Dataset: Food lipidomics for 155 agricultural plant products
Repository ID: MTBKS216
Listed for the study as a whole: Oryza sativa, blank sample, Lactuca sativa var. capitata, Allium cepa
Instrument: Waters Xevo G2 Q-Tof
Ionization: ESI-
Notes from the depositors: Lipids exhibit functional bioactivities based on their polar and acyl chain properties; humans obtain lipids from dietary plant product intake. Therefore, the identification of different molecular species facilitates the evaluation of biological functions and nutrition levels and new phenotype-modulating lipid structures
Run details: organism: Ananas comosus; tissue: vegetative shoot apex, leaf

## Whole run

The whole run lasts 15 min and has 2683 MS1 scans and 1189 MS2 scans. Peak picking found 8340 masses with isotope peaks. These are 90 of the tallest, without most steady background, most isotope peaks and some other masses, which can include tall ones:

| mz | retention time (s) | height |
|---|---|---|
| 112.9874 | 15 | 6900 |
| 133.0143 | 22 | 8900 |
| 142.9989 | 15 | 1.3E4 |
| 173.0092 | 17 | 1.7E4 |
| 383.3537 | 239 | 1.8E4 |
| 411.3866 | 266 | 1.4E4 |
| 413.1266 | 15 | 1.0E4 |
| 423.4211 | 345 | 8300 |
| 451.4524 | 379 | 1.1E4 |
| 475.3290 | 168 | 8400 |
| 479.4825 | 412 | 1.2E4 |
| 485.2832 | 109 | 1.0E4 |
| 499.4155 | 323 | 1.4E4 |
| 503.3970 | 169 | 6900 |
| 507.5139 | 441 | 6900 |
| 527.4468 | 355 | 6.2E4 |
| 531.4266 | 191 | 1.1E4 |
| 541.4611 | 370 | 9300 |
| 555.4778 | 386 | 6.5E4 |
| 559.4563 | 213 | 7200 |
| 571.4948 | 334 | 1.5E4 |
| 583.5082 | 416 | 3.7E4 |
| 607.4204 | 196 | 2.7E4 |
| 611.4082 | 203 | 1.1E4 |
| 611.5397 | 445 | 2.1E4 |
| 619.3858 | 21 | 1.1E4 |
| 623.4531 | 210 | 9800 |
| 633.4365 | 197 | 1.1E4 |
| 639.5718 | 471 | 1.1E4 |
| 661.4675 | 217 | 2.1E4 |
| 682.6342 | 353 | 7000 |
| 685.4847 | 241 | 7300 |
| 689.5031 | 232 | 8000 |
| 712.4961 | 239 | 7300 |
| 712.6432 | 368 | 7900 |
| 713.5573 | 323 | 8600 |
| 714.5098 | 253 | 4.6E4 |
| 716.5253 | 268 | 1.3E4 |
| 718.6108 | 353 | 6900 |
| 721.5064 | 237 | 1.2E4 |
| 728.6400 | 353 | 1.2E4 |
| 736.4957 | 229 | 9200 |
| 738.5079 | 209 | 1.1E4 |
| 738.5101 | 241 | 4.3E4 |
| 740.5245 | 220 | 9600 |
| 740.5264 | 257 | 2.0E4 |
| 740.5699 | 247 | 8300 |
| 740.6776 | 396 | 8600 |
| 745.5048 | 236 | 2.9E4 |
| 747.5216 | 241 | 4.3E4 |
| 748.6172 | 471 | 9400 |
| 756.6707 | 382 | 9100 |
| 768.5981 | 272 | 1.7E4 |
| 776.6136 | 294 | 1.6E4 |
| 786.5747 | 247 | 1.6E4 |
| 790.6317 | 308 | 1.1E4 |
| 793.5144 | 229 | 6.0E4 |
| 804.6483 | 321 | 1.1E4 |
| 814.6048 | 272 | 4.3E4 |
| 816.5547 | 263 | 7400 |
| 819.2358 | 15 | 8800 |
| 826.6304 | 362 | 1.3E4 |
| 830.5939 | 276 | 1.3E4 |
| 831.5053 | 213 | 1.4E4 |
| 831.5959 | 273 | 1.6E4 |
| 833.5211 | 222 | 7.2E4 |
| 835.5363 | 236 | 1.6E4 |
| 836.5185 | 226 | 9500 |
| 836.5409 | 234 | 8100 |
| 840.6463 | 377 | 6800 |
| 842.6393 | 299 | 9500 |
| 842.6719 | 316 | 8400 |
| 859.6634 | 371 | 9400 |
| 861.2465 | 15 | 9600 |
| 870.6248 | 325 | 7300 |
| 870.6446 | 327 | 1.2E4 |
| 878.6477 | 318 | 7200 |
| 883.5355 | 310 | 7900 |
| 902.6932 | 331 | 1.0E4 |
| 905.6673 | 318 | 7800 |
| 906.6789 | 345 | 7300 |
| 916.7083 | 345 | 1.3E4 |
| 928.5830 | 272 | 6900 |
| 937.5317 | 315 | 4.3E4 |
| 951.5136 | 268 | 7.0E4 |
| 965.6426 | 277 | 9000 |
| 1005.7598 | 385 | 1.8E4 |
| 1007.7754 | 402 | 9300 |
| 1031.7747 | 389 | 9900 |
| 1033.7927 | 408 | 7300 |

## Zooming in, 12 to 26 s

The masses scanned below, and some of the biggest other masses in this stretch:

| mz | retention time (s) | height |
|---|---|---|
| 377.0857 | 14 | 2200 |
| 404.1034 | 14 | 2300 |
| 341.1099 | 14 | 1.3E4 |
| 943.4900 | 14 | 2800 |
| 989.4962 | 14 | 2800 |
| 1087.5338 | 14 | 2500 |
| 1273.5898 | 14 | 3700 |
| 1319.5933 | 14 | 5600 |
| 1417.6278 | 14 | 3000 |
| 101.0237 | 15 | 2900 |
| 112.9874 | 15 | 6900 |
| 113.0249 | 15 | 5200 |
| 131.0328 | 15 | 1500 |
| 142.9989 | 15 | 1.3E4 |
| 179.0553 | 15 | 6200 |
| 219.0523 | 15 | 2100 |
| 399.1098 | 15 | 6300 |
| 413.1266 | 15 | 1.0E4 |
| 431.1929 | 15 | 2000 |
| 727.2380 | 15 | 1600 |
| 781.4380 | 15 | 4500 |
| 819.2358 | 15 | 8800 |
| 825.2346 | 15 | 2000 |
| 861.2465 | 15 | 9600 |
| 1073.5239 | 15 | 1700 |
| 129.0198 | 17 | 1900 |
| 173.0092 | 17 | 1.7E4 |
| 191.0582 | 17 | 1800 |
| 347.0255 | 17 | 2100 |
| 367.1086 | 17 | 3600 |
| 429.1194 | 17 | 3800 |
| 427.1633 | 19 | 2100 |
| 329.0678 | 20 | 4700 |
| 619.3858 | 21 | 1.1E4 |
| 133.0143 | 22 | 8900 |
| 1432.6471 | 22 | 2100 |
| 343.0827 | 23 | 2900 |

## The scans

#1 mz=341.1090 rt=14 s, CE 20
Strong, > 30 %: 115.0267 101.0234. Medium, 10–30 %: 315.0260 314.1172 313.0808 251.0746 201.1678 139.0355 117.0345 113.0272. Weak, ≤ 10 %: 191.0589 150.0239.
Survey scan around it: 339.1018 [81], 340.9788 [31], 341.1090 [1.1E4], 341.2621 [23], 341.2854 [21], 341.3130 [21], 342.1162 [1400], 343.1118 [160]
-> Ion C12H21O11-, likely [M-H]- of C12H22O11; structure open. Confidence 0.70.
Fragment ions:
313.0808: C10H17O11- (loss of C2H4)
117.0345: C8H5O-
101.0234: C4H5O3-

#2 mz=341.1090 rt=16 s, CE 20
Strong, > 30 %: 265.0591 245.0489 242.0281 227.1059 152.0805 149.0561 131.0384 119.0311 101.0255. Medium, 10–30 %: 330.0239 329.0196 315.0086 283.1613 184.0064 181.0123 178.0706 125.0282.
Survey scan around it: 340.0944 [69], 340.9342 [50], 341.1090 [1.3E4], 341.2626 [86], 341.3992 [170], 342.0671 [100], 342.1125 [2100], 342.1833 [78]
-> Best ion formula, uncertain: C12H21O11-. A better scan would help confirm this. Much of the strong signal is not assigned to this ion.

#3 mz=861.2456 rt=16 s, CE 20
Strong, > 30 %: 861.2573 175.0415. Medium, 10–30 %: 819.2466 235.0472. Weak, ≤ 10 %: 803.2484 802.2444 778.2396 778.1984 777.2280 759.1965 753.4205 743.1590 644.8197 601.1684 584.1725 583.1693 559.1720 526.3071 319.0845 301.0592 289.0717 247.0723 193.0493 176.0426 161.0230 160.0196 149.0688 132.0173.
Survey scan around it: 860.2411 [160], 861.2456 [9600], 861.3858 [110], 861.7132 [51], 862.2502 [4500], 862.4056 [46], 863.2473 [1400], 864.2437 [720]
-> Ion C40H45O21-, likely [M-H]- of C40H46O21; structure open. Confidence 0.80.
Fragment ions:
861.2573: C40H45O21- precursor
319.0845: C16H15O7-
289.0717: C15H13O6-
235.0472: C8H11O8-
193.0493: C10H9O4-
175.0415: C10H7O3-

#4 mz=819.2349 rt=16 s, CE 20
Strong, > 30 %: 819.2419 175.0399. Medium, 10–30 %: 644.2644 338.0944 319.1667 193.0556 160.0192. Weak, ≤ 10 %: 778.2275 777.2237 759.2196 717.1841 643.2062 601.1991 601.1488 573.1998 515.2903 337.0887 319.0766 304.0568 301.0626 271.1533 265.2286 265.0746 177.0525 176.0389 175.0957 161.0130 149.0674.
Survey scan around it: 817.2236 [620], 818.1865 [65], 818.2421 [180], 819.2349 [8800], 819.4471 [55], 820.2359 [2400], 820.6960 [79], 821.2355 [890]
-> Best ion formula, uncertain: C38H43O20-. Confidence 0.56.
Fragment ions:
819.2419: C38H43O20- precursor
777.2237: C36H41O19- (loss of C2H2O)
759.2196: C36H39O18- (loss of C2H4O2)
643.2062: C32H35O14-
337.0887: C23H13O3-
271.1533: C14H23O5-
175.0399: C10H7O3-

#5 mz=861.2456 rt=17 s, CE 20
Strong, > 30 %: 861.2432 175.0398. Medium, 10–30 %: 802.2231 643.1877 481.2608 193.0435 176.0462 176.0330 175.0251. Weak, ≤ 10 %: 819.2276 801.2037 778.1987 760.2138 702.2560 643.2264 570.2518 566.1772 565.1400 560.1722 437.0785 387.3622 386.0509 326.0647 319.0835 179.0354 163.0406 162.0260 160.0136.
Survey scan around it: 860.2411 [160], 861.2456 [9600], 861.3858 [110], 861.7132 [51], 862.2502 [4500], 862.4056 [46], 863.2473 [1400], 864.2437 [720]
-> Likely COc1cc(C=CC(=O)OCC2OC(COC(C)=O)(OC3OC(COC(C)=O)C(OC(C)=O)C(O)C3OC(C)=O)C(OC(=O)C=Cc3ccc(O)c(OC)c3)C2O)ccc1O or a close isomer (C40H46O21, [M-H]-). Confidence 0.74.
Fragment ions:
861.2432: C40H45O21- precursor
643.2264: C29H39O16-
643.1877: C28H35O17-
481.2608: C29H37O6-
319.0835: C16H15O7-
179.0354: C9H7O4-
175.0398: C10H7O3-
175.0251: C6H7O6-
163.0406: C9H7O3-
Ranked candidates for C40H46O21 [M-H]-:
0.44 COc1cc(C=CC(=O)OCC2OC(COC(C)=O)(OC3OC(COC(C)=O)C(OC(C)=O)C(O)C3OC(C)=O)C(OC(=O)C=Cc3ccc(O)c(OC)c3)C2O)ccc1O
0.19 COc1cc(C=CC(=O)OCC2OC(COC(C)=O)(OC3OC(COC(C)=O)C(O)C(OC(C)=O)C3OC(C)=O)C(OC(=O)C=Cc3ccc(O)c(OC)c3)C2O)ccc1O
0.06 COc1cc(C=CC(=O)OCC2OC(COC(C)=O)(OC3OC(COC(C)=O)C(OC(C)=O)C(OC(C)=O)C3O)C(OC(=O)C=Cc3ccc(O)c(OC)c3)C2O)ccc1O
0.31 not listed

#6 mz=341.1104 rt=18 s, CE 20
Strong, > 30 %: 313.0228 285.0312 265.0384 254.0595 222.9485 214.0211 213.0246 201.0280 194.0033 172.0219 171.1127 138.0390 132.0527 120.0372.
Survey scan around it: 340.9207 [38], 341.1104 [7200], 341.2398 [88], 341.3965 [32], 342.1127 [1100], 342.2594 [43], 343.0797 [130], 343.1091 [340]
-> Best ion formula, uncertain: C12H21O11-. A better scan would help confirm this. Much of the strong signal is not assigned to this ion.

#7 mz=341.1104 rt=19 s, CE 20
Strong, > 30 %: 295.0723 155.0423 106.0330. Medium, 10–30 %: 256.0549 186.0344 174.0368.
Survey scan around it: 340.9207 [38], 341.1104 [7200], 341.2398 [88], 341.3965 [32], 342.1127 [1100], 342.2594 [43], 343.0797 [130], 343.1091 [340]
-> Best ion formula, uncertain: C12H21O11-. A better scan would help confirm this. Much of the strong signal is not assigned to this ion.

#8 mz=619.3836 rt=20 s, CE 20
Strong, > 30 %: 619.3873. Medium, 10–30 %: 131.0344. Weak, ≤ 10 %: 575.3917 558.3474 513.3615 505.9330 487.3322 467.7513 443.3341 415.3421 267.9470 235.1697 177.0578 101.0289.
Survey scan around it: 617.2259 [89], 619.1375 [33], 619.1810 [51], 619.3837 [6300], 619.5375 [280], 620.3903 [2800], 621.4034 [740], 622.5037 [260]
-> Ion C35H55O9-, likely [M-H]- of C35H56O9; structure open. A better scan would help confirm this. Confidence 0.71.
Fragment ions:
619.3873: C35H55O9- precursor
575.3917: C34H55O7- (loss of CO2)
513.3615: C32H49O5-
487.3322: C26H47O8-
443.3341: C32H43O-
415.3421: C24H47O5-
235.1697: C15H23O2-
131.0344: C5H7O4-
Ranked candidates for C35H56O9 [M-H]-:
0.09 CC(=CCCC(C)C1CC(O)C2(C)C3CCC4C(C)(C)C(OC5OCC(O)C(O)C5O)CCC45CC35CC(O)C12C)C(=O)O
0.03 Cimigenol 3-O-xylopyranoside, CC1CC2OC3(OC2C(C)(C)O)C1C1(C)CCC24CC25CCC(OC2OCC(O)C(O)C2O)C(C)(C)C5CCC4C1(C)C3O
0.88 not listed

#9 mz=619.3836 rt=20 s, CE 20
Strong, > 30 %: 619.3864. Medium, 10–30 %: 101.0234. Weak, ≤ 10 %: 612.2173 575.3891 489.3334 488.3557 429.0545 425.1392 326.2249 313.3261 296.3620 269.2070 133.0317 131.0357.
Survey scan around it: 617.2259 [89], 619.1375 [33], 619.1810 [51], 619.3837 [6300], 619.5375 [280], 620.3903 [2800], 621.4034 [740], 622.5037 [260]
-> Best ion formula, uncertain: C35H55O9-. A better scan would help confirm this. Confidence 0.84.
Fragment ions:
619.3864: C35H55O9- precursor
131.0357: C5H7O4-
101.0234: C4H5O3-

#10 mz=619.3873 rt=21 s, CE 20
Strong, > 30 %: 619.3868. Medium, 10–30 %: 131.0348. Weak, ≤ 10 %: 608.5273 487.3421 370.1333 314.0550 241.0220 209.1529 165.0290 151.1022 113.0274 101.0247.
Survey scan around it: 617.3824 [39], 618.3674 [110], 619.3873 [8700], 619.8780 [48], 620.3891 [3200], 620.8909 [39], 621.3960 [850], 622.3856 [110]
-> The ion is C35H55O9-. Confidence 0.94.
Fragment ions:
619.3868: C35H55O9- precursor
487.3421: C30H47O5-
131.0348: C5H7O4-
101.0247: C4H5O3-
Ranked candidates for C35H56O9 [M-H]-:
0.22 CC(=CCCC(C)C1CC(O)C2(C)C3CCC4C(C)(C)C(OC5OCC(O)C(O)C5O)CCC45CC35CC(O)C12C)C(=O)O
0.78 not listed

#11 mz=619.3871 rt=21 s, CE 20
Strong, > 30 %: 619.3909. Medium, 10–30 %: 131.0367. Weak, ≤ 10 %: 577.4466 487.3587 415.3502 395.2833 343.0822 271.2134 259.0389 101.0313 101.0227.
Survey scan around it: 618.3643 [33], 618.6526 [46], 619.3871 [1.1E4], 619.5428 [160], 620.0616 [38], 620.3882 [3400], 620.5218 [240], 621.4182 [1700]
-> Best ion formula, uncertain: C35H55O9-. A better scan would help confirm this.

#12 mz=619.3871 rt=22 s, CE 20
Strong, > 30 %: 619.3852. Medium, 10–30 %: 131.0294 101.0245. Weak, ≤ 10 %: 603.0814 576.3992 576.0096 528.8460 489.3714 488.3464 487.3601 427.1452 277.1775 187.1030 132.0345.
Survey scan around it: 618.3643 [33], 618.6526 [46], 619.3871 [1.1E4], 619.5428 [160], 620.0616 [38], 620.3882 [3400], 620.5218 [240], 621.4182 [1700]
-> Best ion formula, uncertain: C35H55O9-. A better scan would help confirm this.

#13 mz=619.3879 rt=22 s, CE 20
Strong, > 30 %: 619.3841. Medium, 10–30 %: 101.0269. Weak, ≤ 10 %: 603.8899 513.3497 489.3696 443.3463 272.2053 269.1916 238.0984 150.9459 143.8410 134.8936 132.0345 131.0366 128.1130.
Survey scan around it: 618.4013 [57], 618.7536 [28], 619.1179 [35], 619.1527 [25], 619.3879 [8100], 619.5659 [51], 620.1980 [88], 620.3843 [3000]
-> The ion is C35H55O9-. A better scan would help confirm this.

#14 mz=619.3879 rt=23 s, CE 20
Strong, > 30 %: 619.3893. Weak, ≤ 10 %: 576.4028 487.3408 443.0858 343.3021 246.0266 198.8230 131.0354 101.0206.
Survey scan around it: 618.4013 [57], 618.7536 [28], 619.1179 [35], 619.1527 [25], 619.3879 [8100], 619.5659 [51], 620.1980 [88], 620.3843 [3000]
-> Ion C35H55O9-, likely [M-H]- of C35H56O9; structure open.

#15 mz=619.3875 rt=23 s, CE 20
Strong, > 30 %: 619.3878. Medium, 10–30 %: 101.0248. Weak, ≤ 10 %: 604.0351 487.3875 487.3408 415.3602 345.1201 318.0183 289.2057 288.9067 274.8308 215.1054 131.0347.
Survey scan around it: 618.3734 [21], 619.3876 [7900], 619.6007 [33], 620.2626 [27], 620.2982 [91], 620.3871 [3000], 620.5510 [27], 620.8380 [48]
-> The ion is C35H55O9-. Confidence 0.90.
Fragment ions:
619.3878: C35H55O9- precursor
487.3408: C30H47O5-
415.3602: C28H47O2-
345.1201: C15H21O9-
131.0347: C5H7O4-
101.0248: C4H5O3-
Ranked candidates for C35H56O9 [M-H]-:
0.13 CC(=CCCC(C)C1CC(O)C2(C)C3CCC4C(C)(C)C(OC5OCC(O)C(O)C5O)CCC45CC35CC(O)C12C)C(=O)O
0.04 CC(=O)C(C)CCC1(C(=O)O)C=C2C(O)CC3C4(C)CCC(OC5OCC(O)C(O)C5O)C(C)(C)C4CCC3(C)C2(C)CC1
0.83 not listed

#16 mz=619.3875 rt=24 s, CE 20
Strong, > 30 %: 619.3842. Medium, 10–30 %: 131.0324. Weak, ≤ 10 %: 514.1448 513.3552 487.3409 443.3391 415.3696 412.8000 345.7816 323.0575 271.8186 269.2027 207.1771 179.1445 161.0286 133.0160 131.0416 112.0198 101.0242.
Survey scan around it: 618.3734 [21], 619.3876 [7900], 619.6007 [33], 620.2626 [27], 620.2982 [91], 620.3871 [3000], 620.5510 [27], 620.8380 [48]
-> Best ion formula, uncertain: C35H55O9-.

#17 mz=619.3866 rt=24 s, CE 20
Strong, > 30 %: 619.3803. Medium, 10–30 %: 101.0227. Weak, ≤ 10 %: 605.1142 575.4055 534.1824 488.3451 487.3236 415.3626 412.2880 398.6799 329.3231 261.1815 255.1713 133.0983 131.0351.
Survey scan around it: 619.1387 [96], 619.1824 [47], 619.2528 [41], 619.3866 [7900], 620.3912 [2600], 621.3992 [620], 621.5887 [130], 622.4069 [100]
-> The ion is C35H55O9-. A better scan would help confirm this.

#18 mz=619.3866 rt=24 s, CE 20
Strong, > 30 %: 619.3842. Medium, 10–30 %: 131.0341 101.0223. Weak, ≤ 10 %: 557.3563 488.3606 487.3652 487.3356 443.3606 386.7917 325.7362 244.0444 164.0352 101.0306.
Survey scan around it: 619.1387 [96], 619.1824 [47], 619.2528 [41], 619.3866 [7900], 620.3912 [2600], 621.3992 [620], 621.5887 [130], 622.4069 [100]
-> Likely CC(=CCCC(C)C1CC(O)C2(C)C3CCC4C(C)(C)C(OC5OCC(O)C(O)C5O)CCC45CC35CC(O)C12C)C(=O)O or a close isomer (C35H56O9, [M-H]-).

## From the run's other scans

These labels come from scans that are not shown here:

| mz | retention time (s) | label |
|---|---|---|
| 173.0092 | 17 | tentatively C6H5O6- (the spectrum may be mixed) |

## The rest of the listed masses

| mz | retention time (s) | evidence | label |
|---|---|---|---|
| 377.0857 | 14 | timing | probably [M+Cl]- of the molecule that gives 341.1099 (C12H22O11) |
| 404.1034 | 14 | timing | probably [M+NO3]- of the molecule that gives 341.1099 (C12H22O11) |
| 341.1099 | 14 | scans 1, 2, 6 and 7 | probably C12H22O11 [M-H]- |
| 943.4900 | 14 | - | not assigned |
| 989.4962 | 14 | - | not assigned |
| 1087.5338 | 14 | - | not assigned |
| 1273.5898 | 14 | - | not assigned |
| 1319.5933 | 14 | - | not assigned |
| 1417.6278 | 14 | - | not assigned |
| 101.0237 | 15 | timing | probably an in-source fragment of the molecule that gives 341.1099 (C12H22O11) |
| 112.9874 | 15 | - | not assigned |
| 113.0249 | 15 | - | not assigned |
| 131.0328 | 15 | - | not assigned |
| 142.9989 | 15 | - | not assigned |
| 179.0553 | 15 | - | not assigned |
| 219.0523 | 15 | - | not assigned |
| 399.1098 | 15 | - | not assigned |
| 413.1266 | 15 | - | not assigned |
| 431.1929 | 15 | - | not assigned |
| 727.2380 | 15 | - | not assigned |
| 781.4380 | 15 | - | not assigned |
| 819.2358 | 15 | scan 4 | tentatively C38H43O20- |
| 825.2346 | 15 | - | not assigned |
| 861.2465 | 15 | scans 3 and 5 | likely COc1cc(C=CC(=O)OCC2OC(COC(C)=O)(OC3OC(COC(C)=O)C(OC(C)=O)C(O)C3OC(C)=O)C(OC(=O)C=Cc3ccc(O)c(OC)c3)C2O)ccc1O or an isomer, C40H46O21 [M-H]- |
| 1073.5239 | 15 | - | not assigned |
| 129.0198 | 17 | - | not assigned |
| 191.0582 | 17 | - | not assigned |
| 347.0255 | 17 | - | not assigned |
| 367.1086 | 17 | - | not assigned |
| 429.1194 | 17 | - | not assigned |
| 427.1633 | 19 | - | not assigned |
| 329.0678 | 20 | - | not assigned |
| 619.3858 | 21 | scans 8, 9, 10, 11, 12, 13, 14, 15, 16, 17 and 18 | likely CC(=CCCC(C)C1CC(O)C2(C)C3CCC4C(C)(C)C(OC5OCC(O)C(O)C5O)CCC45CC35CC(O)C12C)C(=O)O or an isomer, C35H56O9 [M-H]- |
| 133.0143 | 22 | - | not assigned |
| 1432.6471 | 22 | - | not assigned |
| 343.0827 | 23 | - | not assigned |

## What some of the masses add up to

- At 14 s, 4 masses probably come from one molecule, C12H22O11: 341.1099 [M-H]-, 377.0857 [M+Cl]-, 404.1034 [M+NO3]- and 101.0237 fragment.